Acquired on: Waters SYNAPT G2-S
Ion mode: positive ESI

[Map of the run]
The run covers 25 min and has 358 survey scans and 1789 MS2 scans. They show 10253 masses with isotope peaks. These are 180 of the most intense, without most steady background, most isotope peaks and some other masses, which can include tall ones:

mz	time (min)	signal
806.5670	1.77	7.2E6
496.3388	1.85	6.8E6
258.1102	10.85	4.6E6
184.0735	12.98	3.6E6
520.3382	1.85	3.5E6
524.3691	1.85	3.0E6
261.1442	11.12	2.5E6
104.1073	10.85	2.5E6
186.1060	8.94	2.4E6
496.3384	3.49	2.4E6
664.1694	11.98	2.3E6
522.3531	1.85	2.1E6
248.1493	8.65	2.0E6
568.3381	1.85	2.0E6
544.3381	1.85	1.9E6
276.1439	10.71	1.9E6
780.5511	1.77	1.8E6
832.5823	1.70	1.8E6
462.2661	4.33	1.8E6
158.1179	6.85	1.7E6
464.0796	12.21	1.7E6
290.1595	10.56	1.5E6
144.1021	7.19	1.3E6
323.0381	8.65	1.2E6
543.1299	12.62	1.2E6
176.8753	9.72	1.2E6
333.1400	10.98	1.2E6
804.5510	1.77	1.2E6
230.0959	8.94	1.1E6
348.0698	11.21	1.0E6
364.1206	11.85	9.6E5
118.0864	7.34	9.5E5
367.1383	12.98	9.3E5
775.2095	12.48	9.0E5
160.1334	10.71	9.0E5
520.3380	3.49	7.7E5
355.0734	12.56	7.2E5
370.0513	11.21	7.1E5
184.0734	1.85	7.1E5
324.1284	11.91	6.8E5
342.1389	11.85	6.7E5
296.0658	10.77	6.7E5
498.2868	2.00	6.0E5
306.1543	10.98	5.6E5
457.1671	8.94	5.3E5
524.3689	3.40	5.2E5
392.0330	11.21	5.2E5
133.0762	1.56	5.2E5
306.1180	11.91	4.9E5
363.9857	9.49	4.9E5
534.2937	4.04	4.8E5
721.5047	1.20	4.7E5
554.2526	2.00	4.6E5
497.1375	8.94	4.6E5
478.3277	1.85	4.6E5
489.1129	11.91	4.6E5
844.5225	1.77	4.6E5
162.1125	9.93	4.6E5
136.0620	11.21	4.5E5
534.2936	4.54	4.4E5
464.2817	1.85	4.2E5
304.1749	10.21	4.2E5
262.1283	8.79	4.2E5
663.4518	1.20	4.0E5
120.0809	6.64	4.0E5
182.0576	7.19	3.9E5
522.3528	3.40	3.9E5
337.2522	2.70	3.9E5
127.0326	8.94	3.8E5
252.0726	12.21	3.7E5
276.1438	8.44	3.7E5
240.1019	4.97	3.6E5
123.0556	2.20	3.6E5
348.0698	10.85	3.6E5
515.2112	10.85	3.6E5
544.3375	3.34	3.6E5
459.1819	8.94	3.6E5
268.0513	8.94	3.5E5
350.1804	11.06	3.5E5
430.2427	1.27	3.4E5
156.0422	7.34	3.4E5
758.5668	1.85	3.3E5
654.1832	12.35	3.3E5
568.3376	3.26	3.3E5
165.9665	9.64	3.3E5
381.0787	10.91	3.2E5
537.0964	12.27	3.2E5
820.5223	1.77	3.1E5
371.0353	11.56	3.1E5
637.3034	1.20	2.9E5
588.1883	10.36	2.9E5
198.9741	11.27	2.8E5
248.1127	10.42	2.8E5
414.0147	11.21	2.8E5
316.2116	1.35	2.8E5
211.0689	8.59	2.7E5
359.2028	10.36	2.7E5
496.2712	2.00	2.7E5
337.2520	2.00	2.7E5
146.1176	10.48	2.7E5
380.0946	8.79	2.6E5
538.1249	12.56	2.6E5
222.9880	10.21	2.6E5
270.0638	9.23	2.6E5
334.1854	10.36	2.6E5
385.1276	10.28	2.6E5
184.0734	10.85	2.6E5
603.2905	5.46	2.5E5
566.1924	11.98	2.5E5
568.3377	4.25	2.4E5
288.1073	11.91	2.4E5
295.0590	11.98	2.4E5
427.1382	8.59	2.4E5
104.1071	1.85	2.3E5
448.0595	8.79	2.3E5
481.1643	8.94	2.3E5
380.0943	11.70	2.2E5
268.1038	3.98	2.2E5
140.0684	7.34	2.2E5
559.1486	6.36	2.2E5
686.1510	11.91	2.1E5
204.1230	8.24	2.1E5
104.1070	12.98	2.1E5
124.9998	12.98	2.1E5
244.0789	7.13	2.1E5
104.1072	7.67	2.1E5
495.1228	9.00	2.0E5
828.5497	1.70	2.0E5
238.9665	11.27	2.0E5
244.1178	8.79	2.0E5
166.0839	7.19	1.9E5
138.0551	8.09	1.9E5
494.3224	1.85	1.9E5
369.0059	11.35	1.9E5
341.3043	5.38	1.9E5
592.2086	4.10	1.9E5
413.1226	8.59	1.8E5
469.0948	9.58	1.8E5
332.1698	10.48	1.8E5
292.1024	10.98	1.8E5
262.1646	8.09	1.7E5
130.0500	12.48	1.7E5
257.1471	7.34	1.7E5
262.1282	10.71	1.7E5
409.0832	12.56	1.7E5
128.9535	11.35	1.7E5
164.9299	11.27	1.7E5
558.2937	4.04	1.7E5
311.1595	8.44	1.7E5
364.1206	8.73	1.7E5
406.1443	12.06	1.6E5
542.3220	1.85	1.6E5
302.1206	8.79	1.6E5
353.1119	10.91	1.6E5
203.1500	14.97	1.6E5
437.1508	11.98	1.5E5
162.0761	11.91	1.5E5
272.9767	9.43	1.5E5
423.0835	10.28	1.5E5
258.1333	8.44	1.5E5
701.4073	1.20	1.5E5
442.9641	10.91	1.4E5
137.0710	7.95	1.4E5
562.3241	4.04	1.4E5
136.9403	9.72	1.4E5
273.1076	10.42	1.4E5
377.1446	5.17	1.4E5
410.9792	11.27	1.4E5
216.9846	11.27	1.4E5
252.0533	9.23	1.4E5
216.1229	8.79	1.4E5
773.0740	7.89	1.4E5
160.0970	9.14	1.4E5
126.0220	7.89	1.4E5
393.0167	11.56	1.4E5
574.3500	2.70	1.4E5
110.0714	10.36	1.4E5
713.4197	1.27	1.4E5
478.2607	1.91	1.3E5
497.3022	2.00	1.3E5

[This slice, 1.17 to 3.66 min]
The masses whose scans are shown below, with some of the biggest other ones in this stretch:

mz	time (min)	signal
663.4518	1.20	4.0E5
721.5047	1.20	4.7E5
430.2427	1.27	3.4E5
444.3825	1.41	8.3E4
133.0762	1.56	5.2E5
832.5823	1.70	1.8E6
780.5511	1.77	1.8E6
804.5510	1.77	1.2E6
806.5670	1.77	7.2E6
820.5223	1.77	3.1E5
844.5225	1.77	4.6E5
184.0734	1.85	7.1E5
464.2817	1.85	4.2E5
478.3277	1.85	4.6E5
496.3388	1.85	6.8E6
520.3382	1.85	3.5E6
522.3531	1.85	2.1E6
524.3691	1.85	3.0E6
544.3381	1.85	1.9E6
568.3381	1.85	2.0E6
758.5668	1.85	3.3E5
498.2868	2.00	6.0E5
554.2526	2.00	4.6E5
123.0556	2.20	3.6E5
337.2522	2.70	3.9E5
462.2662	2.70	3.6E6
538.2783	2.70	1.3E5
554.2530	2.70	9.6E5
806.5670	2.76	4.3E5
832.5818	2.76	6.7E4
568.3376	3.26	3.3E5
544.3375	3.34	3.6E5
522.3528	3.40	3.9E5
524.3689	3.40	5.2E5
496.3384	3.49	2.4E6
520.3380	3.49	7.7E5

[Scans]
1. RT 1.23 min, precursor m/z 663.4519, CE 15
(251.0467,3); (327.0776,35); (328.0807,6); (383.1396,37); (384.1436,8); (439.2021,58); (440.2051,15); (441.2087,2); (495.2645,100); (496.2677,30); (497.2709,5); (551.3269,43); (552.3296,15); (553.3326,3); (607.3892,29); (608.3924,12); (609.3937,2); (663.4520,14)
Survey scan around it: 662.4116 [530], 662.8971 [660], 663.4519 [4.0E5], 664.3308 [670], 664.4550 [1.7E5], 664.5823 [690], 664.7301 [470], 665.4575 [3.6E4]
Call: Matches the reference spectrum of Tris(2,4-di-tert-butylphenyl)phosphate. Formula C42H63O4P, ion [M+H]+, structure CC(C)(C)c1ccc(OP(=O)(Oc2ccc(C(C)(C)C)cc2C(C)(C)C)Oc2ccc(C(C)(C)C)cc2C(C)(C)C)c(C(C)(C)C)c1. Class: Organic phosphoric acids and derivatives.

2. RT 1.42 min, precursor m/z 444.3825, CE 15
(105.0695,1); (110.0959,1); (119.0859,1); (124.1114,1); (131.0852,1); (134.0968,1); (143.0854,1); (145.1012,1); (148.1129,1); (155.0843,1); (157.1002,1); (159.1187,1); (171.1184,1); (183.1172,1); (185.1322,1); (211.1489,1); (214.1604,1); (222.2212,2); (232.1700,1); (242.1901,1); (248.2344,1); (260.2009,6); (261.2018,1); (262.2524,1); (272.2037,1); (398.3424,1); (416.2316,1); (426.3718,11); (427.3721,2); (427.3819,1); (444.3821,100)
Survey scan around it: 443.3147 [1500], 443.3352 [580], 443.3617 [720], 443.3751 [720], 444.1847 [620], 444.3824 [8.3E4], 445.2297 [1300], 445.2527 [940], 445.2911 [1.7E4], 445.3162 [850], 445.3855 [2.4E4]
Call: Ion formula probably C29H50NO2+. Estimated probability 0.81.

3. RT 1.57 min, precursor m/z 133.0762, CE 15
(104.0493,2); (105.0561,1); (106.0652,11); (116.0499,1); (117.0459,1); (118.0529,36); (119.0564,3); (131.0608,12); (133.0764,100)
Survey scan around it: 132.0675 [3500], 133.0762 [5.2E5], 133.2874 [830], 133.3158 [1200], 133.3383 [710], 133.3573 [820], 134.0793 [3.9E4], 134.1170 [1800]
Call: C8H9N2+; most likely C8H8N2 as [M+H]+. No structure assigned. Estimated probability 0.99.
Candidates for C8H8N2 [M+H]+, with the chance of each:
- 5-Methylbenzimidazole, Cc1ccc2nc[nH]c2c1, p=0.52
- 4-methyl-1H-benzimidazole, Cc1cccc2[nH]cnc12, p=0.08
- not listed, p=0.40

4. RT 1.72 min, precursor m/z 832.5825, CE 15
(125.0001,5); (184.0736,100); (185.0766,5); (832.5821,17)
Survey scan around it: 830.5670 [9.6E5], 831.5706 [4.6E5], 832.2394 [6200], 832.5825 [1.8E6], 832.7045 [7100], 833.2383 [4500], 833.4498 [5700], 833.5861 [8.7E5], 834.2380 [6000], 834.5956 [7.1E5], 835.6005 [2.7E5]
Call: C48H83NO8P+; most likely C48H82NO8P as [M+H]+. No structure assigned. Estimated probability 0.99. Class: Glycerophospholipids.

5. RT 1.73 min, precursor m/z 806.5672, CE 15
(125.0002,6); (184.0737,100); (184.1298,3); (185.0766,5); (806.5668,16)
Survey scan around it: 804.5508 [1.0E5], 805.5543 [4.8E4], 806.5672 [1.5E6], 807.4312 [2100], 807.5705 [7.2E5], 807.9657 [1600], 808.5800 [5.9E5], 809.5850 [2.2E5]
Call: C46H81NO8P+; most likely C46H80NO8P as [M+H]+. No structure assigned. Estimated probability 0.94. Class: Glycerophospholipids.

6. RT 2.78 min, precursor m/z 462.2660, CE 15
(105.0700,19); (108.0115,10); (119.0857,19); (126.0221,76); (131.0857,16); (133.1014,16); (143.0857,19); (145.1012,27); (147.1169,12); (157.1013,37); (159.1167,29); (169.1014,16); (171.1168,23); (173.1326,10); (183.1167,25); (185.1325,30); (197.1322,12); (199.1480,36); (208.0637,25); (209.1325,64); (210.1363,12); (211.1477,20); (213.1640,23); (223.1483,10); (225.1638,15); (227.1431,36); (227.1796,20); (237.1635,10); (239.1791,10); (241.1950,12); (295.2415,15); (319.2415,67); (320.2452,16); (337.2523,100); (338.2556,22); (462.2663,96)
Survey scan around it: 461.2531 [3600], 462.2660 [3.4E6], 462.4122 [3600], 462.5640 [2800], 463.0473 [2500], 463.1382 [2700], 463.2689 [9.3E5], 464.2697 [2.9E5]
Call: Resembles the [M+H-2H2O]+ spectrum of Taurodeoxycholic acid (CC(CCC(=O)NCCS(=O)(=O)O)C1CCC2C3CCC4CC(O)CCC4(C)C3CC(O)C12C, m/z 464.2829); the precursor differs by -H2. That gives C26H40NO4S+. The link is tentative.

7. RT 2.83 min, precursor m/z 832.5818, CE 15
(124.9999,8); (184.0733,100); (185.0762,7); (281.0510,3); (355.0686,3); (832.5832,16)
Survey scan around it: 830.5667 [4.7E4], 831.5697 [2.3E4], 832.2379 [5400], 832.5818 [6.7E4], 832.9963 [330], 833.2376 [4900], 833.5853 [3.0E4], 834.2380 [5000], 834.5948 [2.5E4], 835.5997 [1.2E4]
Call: phosphatidylcholine; PC 40:7; C48H82NO8P; [M+H]+.

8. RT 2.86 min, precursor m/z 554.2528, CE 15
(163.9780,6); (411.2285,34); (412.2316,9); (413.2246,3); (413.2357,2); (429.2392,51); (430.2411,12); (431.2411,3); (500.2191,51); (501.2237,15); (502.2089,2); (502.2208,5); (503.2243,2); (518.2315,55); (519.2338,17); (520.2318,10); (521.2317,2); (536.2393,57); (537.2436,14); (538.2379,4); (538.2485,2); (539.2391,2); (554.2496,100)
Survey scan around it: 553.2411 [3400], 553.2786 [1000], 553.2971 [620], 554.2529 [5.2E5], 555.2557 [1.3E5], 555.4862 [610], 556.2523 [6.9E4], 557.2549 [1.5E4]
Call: Level 4: C27H32FN7O5 | [M+H]+.

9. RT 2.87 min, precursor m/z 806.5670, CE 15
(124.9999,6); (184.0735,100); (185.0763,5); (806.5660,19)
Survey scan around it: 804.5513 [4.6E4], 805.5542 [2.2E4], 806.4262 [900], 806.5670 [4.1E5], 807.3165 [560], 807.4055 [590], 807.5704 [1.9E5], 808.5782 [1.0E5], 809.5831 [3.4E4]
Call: C46H81NO8P+; most likely C46H80NO8P as [M+H]+. No structure assigned. Estimated probability 0.94. Class: Glycerophospholipids.

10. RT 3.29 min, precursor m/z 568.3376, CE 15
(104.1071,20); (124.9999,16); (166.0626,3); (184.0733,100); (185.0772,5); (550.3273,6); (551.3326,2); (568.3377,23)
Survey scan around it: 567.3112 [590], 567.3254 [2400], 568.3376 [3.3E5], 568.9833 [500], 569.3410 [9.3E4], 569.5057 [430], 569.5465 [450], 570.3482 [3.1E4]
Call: Fragments are those of a lysophosphatidylcholine. Mass fits LPC 22:6, C30H50NO7P, as [M+H]+.

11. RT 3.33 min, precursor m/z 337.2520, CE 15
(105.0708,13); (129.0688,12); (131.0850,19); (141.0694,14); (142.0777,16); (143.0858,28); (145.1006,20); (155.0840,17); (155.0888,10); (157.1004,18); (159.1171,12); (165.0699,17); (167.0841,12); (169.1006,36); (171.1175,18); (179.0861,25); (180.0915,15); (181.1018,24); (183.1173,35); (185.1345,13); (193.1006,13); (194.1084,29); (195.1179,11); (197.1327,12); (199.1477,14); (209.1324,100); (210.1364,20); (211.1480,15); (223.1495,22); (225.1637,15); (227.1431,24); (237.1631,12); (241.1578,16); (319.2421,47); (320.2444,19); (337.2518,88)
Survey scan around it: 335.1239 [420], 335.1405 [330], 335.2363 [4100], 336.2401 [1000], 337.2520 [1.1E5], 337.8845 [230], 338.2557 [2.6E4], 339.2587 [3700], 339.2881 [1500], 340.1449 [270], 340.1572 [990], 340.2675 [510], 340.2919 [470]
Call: This mass peaks at the same time as that of scan 6, which has this ion among its fragments, so it may be a piece formed before the scan. From this scan alone: Ion formula probably C24H33O+. Estimated probability 0.78.

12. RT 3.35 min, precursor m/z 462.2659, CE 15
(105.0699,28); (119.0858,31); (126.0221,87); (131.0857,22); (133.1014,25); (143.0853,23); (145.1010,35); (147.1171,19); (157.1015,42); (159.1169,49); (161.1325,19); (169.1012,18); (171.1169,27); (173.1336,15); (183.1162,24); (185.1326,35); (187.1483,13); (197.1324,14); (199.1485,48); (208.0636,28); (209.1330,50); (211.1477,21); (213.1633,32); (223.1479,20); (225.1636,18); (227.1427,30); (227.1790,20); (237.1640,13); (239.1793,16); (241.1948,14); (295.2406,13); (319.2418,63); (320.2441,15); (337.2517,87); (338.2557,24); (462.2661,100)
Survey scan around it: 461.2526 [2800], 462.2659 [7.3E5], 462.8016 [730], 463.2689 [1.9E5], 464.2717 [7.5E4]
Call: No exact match. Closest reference: Taurodeoxycholic acid, CC(CCC(=O)NCCS(=O)(=O)O)C1CCC2C3CCC4CC(O)CCC4(C)C3CC(O)C12C ([M+H-2H2O]+ 464.2829), shifted by -2.0157 (-H2). Ion formula C26H40NO4S+. Treat the relationship as a lead only.

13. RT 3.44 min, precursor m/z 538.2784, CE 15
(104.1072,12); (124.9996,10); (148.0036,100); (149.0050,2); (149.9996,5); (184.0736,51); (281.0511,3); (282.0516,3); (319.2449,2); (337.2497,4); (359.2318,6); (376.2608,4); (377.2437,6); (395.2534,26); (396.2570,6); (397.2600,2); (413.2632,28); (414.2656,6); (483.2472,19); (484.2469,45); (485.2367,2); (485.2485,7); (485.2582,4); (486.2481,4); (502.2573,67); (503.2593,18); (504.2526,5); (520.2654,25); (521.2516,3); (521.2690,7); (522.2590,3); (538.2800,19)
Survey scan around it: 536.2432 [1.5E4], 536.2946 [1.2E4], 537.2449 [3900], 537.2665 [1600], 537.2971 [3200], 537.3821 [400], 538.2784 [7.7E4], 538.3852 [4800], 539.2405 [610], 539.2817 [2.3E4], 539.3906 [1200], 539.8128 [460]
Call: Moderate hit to Taurocholic acid, CC(CCC(O)=NCCS(=O)(=O)O)C1CCC2C3C(O)CC4CC(O)CCC4(C)C3CC(O)C12C; C26H45NO7S as [M+Na]+. The formula is firmer than the structure. Class: Lipids and lipid-like molecules > Steroids and steroid derivatives.

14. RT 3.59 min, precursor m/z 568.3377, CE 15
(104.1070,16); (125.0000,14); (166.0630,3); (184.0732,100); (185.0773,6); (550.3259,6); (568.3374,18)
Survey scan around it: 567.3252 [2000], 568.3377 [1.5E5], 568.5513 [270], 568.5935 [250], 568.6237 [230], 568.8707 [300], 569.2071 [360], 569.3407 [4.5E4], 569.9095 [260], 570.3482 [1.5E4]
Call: [M+H]+ of LPC 22:6, C30H50NO7P (rule-based lipid annotation).

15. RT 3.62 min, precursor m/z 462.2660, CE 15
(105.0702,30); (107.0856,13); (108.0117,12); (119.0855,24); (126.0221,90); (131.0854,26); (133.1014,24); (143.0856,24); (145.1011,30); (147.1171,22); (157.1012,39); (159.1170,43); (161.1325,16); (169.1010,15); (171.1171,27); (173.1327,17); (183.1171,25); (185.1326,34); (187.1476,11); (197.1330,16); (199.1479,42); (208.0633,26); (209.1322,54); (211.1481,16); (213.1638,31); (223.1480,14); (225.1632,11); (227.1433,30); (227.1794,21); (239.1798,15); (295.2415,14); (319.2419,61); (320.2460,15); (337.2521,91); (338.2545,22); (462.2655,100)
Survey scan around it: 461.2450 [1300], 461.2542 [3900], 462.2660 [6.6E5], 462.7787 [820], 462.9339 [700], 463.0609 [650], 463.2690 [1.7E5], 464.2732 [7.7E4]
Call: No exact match. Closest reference: Taurodeoxycholic acid, CC(CCC(=O)NCCS(=O)(=O)O)C1CCC2C3CCC4CC(O)CCC4(C)C3CC(O)C12C ([M+H-2H2O]+ 464.2829), shifted by -2.0157 (-H2). Ion formula C26H40NO4S+. The formula is firmer than the structure.

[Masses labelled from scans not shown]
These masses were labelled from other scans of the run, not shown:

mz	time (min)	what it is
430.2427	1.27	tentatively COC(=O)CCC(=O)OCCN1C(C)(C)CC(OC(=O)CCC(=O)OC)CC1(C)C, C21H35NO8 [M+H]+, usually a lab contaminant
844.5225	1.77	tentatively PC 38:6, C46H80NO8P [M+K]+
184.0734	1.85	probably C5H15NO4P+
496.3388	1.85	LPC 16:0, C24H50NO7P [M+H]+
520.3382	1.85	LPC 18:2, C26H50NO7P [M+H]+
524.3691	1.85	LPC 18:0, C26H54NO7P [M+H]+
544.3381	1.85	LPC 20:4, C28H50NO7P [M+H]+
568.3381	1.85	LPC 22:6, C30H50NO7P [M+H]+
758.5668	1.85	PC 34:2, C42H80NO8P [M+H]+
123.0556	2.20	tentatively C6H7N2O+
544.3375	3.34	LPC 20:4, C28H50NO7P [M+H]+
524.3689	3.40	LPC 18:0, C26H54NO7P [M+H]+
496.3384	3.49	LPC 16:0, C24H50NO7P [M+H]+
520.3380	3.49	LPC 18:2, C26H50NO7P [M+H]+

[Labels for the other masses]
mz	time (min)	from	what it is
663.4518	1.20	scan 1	putatively Tris(2,4-di-tert-butylphenyl)phosphate, C42H63O4P [M+H]+, usually a lab contaminant
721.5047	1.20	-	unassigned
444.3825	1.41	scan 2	tentatively C29H50NO2+
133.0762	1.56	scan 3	probably C8H8N2 [M+H]+
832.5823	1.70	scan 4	probably C48H82NO8P [M+H]+
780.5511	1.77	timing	probably [M+Na]+ of the molecule that gives 758.5668 (PC 34:2)
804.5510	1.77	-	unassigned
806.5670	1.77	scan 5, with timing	probably [M+H]+ of the molecule that gives 844.5225 (tentatively PC 38:6)
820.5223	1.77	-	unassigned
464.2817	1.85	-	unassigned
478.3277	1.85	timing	probably [M+H-H2O]+ of the molecule that gives 496.3388 (LPC 16:0)
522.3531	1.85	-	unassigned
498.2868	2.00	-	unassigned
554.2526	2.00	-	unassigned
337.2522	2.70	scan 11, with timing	C24H33O+, probably an in-source fragment of the molecule that gives 462.2662 (C26H40NO4S+)
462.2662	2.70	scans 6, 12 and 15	C26H40NO4S+
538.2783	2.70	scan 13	tentatively Taurocholic acid or an isomer, C26H45NO7S [M+Na]+
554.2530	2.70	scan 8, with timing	probably C27H32FN7O5 [M+H]+, though it may just be [M+K]+ of the molecule that gives 538.2783 (tentatively Taurocholic acid or an isomer)
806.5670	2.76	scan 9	probably C46H80NO8P [M+H]+
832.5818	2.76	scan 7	PC 40:7, C48H82NO8P [M+H]+
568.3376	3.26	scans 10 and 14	LPC 22:6, C30H50NO7P [M+H]+
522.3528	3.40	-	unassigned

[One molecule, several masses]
- At 1.77 min, 2 masses probably come from one molecule, tentatively PC 38:6 (C46H80NO8P): 844.5225 [M+K]+ and 806.5670 [M+H]+.
- At 1.85 min, 2 masses probably come from one molecule, LPC 16:0 (C24H50NO7P): 496.3388 [M+H]+ and 478.3277 [M+H-H2O]+.
- At 1.85 min, 2 masses probably come from one molecule, PC 34:2 (C42H80NO8P): 758.5668 [M+H]+ and 780.5511 [M+Na]+.